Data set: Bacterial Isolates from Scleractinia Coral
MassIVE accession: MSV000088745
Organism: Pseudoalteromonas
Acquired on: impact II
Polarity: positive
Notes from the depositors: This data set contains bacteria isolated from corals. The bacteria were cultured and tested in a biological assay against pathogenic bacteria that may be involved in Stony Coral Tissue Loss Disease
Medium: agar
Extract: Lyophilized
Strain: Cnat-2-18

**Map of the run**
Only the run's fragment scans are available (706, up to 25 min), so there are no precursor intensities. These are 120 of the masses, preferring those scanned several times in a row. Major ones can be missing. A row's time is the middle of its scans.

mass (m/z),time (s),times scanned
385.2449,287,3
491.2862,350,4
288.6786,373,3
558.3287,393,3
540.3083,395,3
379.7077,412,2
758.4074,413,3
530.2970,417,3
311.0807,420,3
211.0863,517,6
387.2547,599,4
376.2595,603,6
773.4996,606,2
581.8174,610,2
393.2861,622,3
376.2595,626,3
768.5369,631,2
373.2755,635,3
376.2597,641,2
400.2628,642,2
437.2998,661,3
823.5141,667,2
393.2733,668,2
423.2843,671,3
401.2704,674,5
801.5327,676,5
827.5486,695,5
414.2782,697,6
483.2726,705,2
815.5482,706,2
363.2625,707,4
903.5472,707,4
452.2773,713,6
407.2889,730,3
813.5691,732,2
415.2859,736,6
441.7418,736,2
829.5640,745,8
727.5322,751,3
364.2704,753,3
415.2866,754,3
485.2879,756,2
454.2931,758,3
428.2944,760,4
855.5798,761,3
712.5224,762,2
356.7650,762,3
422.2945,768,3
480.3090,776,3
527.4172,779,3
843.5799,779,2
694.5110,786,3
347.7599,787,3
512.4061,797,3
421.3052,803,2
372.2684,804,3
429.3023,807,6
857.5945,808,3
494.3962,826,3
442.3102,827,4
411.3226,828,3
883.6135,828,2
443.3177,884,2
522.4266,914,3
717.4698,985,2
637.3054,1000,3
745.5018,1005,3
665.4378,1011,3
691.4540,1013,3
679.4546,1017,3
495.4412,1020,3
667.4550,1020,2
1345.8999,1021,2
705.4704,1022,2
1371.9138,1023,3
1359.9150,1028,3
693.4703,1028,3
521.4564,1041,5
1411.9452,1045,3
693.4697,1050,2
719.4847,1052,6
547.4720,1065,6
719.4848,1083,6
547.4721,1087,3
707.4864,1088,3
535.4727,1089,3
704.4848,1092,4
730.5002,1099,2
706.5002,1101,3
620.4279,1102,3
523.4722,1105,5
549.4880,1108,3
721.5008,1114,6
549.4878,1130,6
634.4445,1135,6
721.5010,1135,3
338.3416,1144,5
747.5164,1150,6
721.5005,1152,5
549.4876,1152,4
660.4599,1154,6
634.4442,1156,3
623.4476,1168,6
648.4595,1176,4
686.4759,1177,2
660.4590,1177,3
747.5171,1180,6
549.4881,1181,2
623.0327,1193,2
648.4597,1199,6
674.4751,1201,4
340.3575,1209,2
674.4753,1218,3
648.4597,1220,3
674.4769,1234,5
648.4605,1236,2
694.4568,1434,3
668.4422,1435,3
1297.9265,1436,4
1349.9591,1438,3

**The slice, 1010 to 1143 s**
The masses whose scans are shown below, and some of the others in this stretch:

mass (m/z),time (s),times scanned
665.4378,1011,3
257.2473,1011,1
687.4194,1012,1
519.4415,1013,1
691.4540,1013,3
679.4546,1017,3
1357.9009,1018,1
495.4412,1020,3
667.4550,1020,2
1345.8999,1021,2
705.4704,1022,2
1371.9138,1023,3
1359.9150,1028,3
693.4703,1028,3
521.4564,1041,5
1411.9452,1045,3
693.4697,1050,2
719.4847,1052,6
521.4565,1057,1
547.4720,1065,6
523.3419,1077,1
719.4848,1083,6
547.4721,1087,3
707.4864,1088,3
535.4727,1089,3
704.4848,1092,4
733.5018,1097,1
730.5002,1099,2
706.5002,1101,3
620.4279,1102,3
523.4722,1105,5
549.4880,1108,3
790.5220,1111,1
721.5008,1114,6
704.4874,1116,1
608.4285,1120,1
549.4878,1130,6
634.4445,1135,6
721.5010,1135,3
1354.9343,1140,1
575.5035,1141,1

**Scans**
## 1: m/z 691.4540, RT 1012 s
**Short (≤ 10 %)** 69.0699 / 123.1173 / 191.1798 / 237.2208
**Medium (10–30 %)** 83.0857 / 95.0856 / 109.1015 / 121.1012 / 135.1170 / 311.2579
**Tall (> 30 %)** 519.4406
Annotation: Ion C36H68O10P+, likely [M+H]+ of C36H67O10P; structure open. Estimated probability 0.99. Likely class: Glycerophospholipids.
Annotated peaks: 519.4406 C33H59O4+ | 311.2579 C19H35O3+ | 237.2208 C16H29O+ | 191.1798 C14H23+ | 135.1170 C10H15+ | 123.1173 C9H15+ | 121.1012 C9H13+ | 109.1015 C8H13+ | 95.0856 C7H11+ | 83.0857 C6H11+ | 69.0699 C5H9+

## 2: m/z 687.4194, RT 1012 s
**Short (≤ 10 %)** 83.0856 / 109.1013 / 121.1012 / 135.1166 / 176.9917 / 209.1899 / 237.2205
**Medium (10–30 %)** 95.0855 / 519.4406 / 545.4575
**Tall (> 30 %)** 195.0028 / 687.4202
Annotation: Ion C34H65NaO10P+, likely [M+Na]+ of C34H65O10P; structure open. Estimated probability 0.82. Likely class: Glycerophospholipids.
Annotated peaks: 687.4202 precursor | 209.1899 C14H25O+ | 195.0028 C3H9NaO6P+ | 176.9917 C3H7NaO5P+ | 135.1166 C10H15+ | 121.1012 C9H13+ | 109.1013 C8H13+ | 95.0855 C7H11+ | 83.0856 C6H11+

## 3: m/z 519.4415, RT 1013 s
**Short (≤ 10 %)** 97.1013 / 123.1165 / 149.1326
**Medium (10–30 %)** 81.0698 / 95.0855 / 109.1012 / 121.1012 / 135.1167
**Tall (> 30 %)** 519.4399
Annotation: Best ion formula, uncertain: C33H59O4+. Estimated probability 0.52.
Annotated peaks: 519.4399 precursor | 149.1326 C11H17+ | 135.1167 C10H15+ | 123.1165 C9H15+ | 121.1012 C9H13+ | 109.1012 C8H13+ | 97.1013 C7H13+ | 95.0855 C7H11+ | 81.0698 C6H9+

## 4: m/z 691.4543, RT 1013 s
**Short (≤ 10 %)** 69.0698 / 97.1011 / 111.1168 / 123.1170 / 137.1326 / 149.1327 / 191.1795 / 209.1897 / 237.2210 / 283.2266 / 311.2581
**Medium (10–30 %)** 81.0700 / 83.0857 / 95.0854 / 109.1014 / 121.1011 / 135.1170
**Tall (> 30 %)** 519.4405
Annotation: Ion C36H68O10P+, likely [M+H]+ of C36H67O10P; structure open. Estimated probability 0.99. Likely class: Glycerophospholipids.
Annotated peaks: 519.4405 C33H59O4+ | 311.2581 C19H35O3+ | 283.2266 C17H31O3+ | 237.2210 C16H29O+ | 209.1897 C14H25O+ | 191.1795 C14H23+ | 149.1327 C11H17+ | 135.1170 C10H15+ | 123.1170 C9H15+ | 121.1011 C9H13+ | 111.1168 C8H15+ | 109.1014 C8H13+ | 97.1011 C7H13+ | 95.0854 C7H11+ | 83.0857 C6H11+ | 81.0700 C6H9+ | 69.0698 C5H9+

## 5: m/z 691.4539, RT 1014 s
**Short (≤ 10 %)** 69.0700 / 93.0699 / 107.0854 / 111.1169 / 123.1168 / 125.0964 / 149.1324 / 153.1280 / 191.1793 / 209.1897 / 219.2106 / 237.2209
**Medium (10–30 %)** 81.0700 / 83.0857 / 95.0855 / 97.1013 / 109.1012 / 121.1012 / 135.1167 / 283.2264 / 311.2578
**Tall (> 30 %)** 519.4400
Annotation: Ion C36H68O10P+, likely [M+H]+ of C36H67O10P; structure open. Estimated probability 0.98. Likely class: Glycerophospholipids.
Annotated peaks: 519.4400 C33H59O4+ | 311.2578 C19H35O3+ | 283.2264 C17H31O3+ | 237.2209 C16H29O+ | 219.2106 C16H27+ | 209.1897 C14H25O+ | 191.1793 C14H23+ | 149.1324 C11H17+ | 135.1167 C10H15+ | 123.1168 C9H15+ | 121.1012 C9H13+ | 111.1169 C8H15+ | 109.1012 C8H13+ | 107.0854 C8H11+ | 97.1013 C7H13+ | 95.0855 C7H11+ | 93.0699 C7H9+ | 83.0857 C6H11+ | 81.0700 C6H9+ | 69.0700 C5H9+

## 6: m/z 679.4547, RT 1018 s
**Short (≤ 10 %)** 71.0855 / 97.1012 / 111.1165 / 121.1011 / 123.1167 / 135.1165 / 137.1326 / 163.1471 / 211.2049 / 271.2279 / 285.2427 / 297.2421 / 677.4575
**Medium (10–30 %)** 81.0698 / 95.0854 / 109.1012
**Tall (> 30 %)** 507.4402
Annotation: Low-mass fragments fit 135.1165 C10H15+, 123.1167 C9H15+, 121.1011 C9H13+, 109.1012 C8H13+, 97.1012 C7H13+, 95.0854 C7H11+, 81.0698 C6H9+. Ranked ion formulas (unconfirmed): C35H68O10P+, score 0.27; C42H63O7+, score 0.13; C40H64NaO7+, score 0.08. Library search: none.

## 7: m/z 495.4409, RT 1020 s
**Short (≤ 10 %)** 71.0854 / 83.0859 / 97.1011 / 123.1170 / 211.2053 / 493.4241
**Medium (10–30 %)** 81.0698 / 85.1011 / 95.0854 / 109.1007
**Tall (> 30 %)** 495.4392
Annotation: Best ion formula, uncertain: C31H59O4+. Estimated probability 0.80.
Annotated peaks: 495.4392 precursor | 211.2053 C14H27O+ | 123.1170 C9H15+ | 109.1007 C8H13+ | 97.1011 C7H13+ | 95.0854 C7H11+ | 85.1011 C6H13+ | 83.0859 C6H11+ | 81.0698 C6H9+ | 71.0854 C5H11+

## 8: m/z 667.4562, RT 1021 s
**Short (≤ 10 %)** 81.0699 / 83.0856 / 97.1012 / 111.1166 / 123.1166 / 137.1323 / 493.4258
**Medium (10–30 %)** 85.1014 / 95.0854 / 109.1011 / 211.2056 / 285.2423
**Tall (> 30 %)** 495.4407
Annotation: Ion C34H68O10P+, likely [M+H]+ of C34H67O10P; structure open. Estimated probability 0.80. Likely class: Glycerophospholipids.
Annotated peaks: 495.4407 C31H59O4+ | 285.2423 C17H33O3+ | 211.2056 C14H27O+ | 137.1323 C10H17+ | 123.1166 C9H15+ | 111.1166 C8H15+ | 109.1011 C8H13+ | 97.1012 C7H13+ | 95.0854 C7H11+ | 85.1014 C6H13+ | 83.0856 C6H11+ | 81.0699 C6H9+

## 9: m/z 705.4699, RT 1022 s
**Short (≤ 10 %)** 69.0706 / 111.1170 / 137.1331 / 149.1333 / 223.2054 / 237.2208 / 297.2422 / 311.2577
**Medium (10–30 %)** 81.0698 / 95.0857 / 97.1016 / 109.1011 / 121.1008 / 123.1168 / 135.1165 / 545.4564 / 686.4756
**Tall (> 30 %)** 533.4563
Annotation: Ion C37H70O10P+, likely [M+H]+ of C37H69O10P; structure open. Estimated probability 0.95. Likely class: Glycerophospholipids.
Annotated peaks: 545.4564 C35H61O4+ | 533.4563 C34H61O4+ | 311.2577 C19H35O3+ | 297.2422 C18H33O3+ | 237.2208 C16H29O+ | 223.2054 C15H27O+ | 149.1333 C11H17+ | 137.1331 C10H17+ | 135.1165 C10H15+ | 123.1168 C9H15+ | 121.1008 C9H13+ | 111.1170 C8H15+ | 109.1011 C8H13+ | 97.1016 C7H13+ | 95.0857 C7H11+ | 81.0698 C6H9+ | 69.0706 C5H9+

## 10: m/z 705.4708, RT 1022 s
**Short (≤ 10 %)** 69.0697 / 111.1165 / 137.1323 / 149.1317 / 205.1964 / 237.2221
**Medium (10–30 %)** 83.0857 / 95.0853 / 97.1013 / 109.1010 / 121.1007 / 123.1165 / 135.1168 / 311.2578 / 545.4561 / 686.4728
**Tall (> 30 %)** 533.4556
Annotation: Ion C37H70O10P+, likely [M+H]+ of C37H69O10P; structure open. Estimated probability 0.96. Likely class: Glycerophospholipids.
Annotated peaks: 545.4561 C35H61O4+ | 533.4556 C34H61O4+ | 311.2578 C19H35O3+ | 237.2221 C16H29O+ | 149.1317 C11H17+ | 137.1323 C10H17+ | 135.1168 C10H15+ | 123.1165 C9H15+ | 121.1007 C9H13+ | 111.1165 C8H15+ | 109.1010 C8H13+ | 97.1013 C7H13+ | 95.0853 C7H11+ | 83.0857 C6H11+ | 69.0697 C5H9+

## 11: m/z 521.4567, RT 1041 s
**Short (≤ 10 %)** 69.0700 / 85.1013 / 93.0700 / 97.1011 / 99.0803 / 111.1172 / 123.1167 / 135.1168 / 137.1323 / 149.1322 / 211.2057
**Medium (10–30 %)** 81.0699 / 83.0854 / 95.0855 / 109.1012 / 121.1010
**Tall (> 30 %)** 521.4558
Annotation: Ion C33H61O4+, likely [M+H-H2O]+ of C33H62O5; structure open. Estimated probability 0.97. Likely class: Glycerolipids.
Annotated peaks: 521.4558 precursor | 211.2057 C14H27O+ | 149.1322 C11H17+ | 137.1323 C10H17+ | 135.1168 C10H15+ | 123.1167 C9H15+ | 121.1010 C9H13+ | 111.1172 C8H15+ | 109.1012 C8H13+ | 97.1011 C7H13+ | 95.0855 C7H11+ | 93.0700 C7H9+ | 85.1013 C6H13+ | 83.0854 C6H11+ | 81.0699 C6H9+ | 69.0700 C5H9+

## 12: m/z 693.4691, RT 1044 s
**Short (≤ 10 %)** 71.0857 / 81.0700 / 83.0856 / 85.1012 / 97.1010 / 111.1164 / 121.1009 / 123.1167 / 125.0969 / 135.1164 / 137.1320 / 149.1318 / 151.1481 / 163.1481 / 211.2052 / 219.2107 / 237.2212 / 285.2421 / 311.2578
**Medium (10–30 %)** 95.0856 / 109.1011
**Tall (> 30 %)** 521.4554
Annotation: Ion C36H70O10P+, likely [M+H]+ of C36H69O10P; structure open. Estimated probability 1.00. Likely class: Glycerophospholipids.
Annotated peaks: 521.4554 C33H61O4+ | 311.2578 C19H35O3+ | 285.2421 C17H33O3+ | 237.2212 C16H29O+ | 211.2052 C14H27O+ | 137.1320 C10H17+ | 135.1164 C10H15+ | 123.1167 C9H15+ | 121.1009 C9H13+ | 111.1164 C8H15+ | 109.1011 C8H13+ | 97.1010 C7H13+ | 95.0856 C7H11+ | 85.1012 C6H13+ | 83.0856 C6H11+ | 81.0700 C6H9+ | 71.0857 C5H11+

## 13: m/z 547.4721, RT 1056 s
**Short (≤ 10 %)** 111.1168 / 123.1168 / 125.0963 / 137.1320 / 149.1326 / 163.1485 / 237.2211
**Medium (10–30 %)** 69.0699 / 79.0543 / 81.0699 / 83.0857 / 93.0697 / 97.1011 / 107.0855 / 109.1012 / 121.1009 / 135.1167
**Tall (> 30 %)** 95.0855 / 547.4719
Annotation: Ion C35H63O4+, likely [M+H-H2O]+ of C35H64O5; structure open. Estimated probability 0.92. Likely class: Glycerolipids.
Annotated peaks: 547.4719 precursor | 237.2211 C16H29O+ | 163.1485 C12H19+ | 149.1326 C11H17+ | 137.1320 C10H17+ | 135.1167 C10H15+ | 123.1168 C9H15+ | 121.1009 C9H13+ | 111.1168 C8H15+ | 109.1012 C8H13+ | 107.0855 C8H11+ | 97.1011 C7H13+ | 95.0855 C7H11+ | 93.0697 C7H9+ | 83.0857 C6H11+ | 81.0699 C6H9+ | 79.0543 C6H7+ | 69.0699 C5H9+

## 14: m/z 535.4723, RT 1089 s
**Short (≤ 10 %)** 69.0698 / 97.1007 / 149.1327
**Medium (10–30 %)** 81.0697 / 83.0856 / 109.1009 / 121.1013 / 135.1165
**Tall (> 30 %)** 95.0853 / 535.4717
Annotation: Best ion formula, uncertain: C34H63O4+.
Annotated peaks: 535.4717 precursor | 149.1327 C11H17+ | 135.1165 C10H15+ | 121.1013 C9H13+ | 109.1009 C8H13+ | 97.1007 C7H13+ | 95.0853 C7H11+ | 83.0856 C6H11+ | 81.0697 C6H9+ | 69.0698 C5H9+

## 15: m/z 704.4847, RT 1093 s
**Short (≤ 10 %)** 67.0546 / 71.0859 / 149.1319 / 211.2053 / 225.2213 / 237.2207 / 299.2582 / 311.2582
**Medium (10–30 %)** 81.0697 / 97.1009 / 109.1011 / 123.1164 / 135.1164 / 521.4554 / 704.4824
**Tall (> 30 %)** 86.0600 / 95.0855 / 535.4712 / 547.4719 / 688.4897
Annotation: Low-mass fragments fit 149.1319 C11H17+, 135.1164 C10H15+, 123.1164 C9H15+, 109.1011 C8H13+, 97.1009 C7H13+, 95.0855 C7H11+, 86.0600 C4H8NO+, 81.0697 C6H9+, 71.0859 C5H11+, 67.0546 C5H7+. Ranked ion formulas (unconfirmed): C37H71NO9P+, score 0.43. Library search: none.

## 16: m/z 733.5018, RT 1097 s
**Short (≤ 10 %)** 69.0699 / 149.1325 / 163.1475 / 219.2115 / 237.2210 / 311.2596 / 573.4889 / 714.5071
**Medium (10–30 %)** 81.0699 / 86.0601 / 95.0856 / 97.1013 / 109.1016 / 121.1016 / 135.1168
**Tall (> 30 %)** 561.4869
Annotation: Best ion formula, uncertain: C39H74O10P+.
Annotated peaks: 573.4889 C37H65O4+ | 561.4869 C36H65O4+ | 311.2596 C19H35O3+ | 237.2210 C16H29O+ | 219.2115 C16H27+ | 149.1325 C11H17+ | 135.1168 C10H15+ | 121.1016 C9H13+ | 109.1016 C8H13+ | 97.1013 C7H13+ | 95.0856 C7H11+ | 81.0699 C6H9+ | 69.0699 C5H9+

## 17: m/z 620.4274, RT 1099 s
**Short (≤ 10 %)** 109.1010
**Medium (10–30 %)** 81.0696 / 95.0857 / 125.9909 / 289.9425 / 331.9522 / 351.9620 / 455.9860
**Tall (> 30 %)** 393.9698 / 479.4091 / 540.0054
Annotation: Fragments are those of a phosphatidylethanolamine. Mass fits PE 27:1, C32H62NO8P, as [M+H]+.
Annotated peaks: 479.4091 C30H55O4+ | 109.1010 C8H13+ | 95.0857 C7H11+ | 81.0696 C6H9+

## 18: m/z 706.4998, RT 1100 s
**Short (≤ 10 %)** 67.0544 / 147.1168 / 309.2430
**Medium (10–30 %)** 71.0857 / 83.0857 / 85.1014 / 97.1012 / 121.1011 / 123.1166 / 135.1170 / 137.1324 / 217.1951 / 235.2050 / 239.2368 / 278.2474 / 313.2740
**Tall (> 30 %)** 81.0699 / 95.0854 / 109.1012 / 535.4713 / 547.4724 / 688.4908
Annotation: Neutral losses: H2O to 688.4908. Ranked ion formulas (unconfirmed): C37H73NO9P+, score 0.80; C44H68NO6+, score 0.18. The first would be C37H72NO9P as [M+H]+. Assuming C37H73NO9P+: peaks explained: 688.4908 C37H71NO8P+, 547.4724 C35H63O4+, 535.4713 C34H63O4+, 313.2740 C19H37O3+, 309.2430 C19H33O3+, 278.2474 C18H32NO+, 239.2368 C16H31O+, 235.2050 C16H27O+, 217.1951 C16H25+, 147.1168 C11H15+, 137.1324 C10H17+, 135.1170 C10H15+, 123.1166 C9H15+, 121.1011 C9H13+, 109.1012 C8H13+, 97.1012 C7H13+, 95.0854 C7H11+, 85.1014 C6H13+, 83.0857 C6H11+, 81.0699 C6H9+, 71.0857 C5H11+, 67.0544 C5H7+. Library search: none.

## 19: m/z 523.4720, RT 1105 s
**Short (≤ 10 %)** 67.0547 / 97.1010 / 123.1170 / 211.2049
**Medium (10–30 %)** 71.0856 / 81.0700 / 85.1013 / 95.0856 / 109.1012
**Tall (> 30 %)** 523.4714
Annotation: Best ion formula, uncertain: C33H63O4+.
Annotated peaks: 523.4714 precursor | 211.2049 C14H27O+ | 123.1170 C9H15+ | 109.1012 C8H13+ | 97.1010 C7H13+ | 95.0856 C7H11+ | 85.1013 C6H13+ | 81.0700 C6H9+ | 71.0856 C5H11+ | 67.0547 C5H7+

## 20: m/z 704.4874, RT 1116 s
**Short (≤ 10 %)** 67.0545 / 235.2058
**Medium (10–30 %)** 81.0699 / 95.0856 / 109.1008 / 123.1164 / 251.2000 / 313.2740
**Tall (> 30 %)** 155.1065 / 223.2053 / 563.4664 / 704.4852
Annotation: Best ion formula, uncertain: C37H71NO9P+. Estimated probability 0.80.
Annotated peaks: 704.4852 precursor | 563.4664 C35H63O5+ | 313.2740 C19H37O3+ | 251.2000 C16H27O2+ | 235.2058 C16H27O+ | 223.2053 C15H27O+ | 155.1065 C9H15O2+ | 123.1164 C9H15+ | 109.1008 C8H13+ | 95.0856 C7H11+ | 81.0699 C6H9+ | 67.0545 C5H7+

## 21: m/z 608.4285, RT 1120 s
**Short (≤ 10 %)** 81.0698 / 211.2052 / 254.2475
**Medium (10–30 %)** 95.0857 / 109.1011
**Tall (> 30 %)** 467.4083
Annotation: Fragments are those of a phosphatidylethanolamine. Mass fits PE 26:0, C31H62NO8P, as [M+H]+.
Annotated peaks: 467.4083 C29H55O4+ | 254.2475 C16H32NO+ | 211.2052 C14H27O+ | 109.1011 C8H13+ | 95.0857 C7H11+ | 81.0698 C6H9+

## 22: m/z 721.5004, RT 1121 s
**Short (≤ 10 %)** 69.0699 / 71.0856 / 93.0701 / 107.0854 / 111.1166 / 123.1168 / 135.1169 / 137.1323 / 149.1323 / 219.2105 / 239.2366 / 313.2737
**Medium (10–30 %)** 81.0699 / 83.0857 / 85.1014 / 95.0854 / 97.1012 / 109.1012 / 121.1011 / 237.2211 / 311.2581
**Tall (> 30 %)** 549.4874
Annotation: Ion C38H74O10P+, likely [M+H]+ of C38H73O10P; structure open. Estimated probability 0.96. Likely class: Glycerophospholipids.
Annotated peaks: 549.4874 C35H65O4+ | 313.2737 C19H37O3+ | 311.2581 C19H35O3+ | 239.2366 C16H31O+ | 237.2211 C16H29O+ | 219.2105 C16H27+ | 149.1323 C11H17+ | 137.1323 C10H17+ | 135.1169 C10H15+ | 123.1168 C9H15+ | 121.1011 C9H13+ | 111.1166 C8H15+ | 109.1012 C8H13+ | 97.1012 C7H13+ | 95.0854 C7H11+ | 85.1014 C6H13+ | 83.0857 C6H11+ | 81.0699 C6H9+ | 71.0856 C5H11+ | 69.0699 C5H9+

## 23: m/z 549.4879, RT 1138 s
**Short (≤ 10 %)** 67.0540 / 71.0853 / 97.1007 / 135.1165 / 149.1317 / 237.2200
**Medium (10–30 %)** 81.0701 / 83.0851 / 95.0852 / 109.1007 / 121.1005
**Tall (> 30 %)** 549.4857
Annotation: Ion C35H65O4+, likely [M+H-H2O]+ of C35H66O5; structure open. Estimated probability 0.89. Likely class: Glycerolipids.
Annotated peaks: 549.4857 precursor | 237.2200 C16H29O+ | 149.1317 C11H17+ | 135.1165 C10H15+ | 121.1005 C9H13+ | 109.1007 C8H13+ | 97.1007 C7H13+ | 95.0852 C7H11+ | 83.0851 C6H11+ | 81.0701 C6H9+ | 71.0853 C5H11+ | 67.0540 C5H7+

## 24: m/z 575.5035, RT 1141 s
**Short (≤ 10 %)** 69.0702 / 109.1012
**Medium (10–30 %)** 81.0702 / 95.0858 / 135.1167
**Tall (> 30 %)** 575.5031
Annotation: Best ion formula, uncertain: C37H67O4+. Estimated probability 0.81.
Annotated peaks: 575.5031 precursor | 135.1167 C10H15+ | 109.1012 C8H13+ | 95.0858 C7H11+ | 81.0702 C6H9+ | 69.0702 C5H9+

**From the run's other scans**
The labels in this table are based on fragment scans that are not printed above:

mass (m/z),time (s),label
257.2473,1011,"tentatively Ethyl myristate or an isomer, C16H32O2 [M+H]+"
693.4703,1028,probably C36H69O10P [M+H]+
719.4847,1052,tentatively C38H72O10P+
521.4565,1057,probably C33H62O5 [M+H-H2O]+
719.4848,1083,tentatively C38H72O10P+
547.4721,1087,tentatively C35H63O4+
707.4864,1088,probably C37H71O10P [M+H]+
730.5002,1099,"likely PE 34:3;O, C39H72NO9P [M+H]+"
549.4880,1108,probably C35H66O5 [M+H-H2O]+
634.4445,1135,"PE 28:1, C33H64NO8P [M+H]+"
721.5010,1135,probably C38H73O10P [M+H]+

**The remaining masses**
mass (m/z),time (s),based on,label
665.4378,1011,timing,probably [M+H]+ of the molecule that gives 687.4194 (C34H65O10P)
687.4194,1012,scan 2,probably C34H65O10P [M+Na]+
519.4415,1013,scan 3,tentatively C33H59O4+
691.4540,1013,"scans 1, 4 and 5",probably C36H67O10P [M+H]+
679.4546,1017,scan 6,not assigned
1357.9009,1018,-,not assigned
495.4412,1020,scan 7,tentatively C31H59O4+
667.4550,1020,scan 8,probably C34H67O10P [M+H]+
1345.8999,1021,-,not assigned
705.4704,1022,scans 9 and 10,probably C37H69O10P [M+H]+
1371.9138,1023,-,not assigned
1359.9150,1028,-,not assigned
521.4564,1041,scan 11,probably C33H62O5 [M+H-H2O]+
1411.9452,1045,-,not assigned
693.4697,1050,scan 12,probably C36H69O10P [M+H]+
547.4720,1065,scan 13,probably C35H64O5 [M+H-H2O]+
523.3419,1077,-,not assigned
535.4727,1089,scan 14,tentatively C34H63O4+
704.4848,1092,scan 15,not assigned
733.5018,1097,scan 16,tentatively C39H74O10P+
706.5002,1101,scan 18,not assigned
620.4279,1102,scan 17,"PE 27:1, C32H62NO8P [M+H]+"
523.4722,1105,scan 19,tentatively C33H63O4+
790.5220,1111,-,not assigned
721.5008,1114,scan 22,probably C38H73O10P [M+H]+
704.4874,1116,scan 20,tentatively C37H71NO9P+
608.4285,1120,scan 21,"PE 26:0, C31H62NO8P [M+H]+"
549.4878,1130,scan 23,probably C35H66O5 [M+H-H2O]+
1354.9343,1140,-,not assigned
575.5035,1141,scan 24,tentatively C37H67O4+

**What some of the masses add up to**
- At 1012 s, 2 masses probably come from one molecule, C34H65O10P: 687.4194 [M+Na]+ and 665.4378 [M+H]+.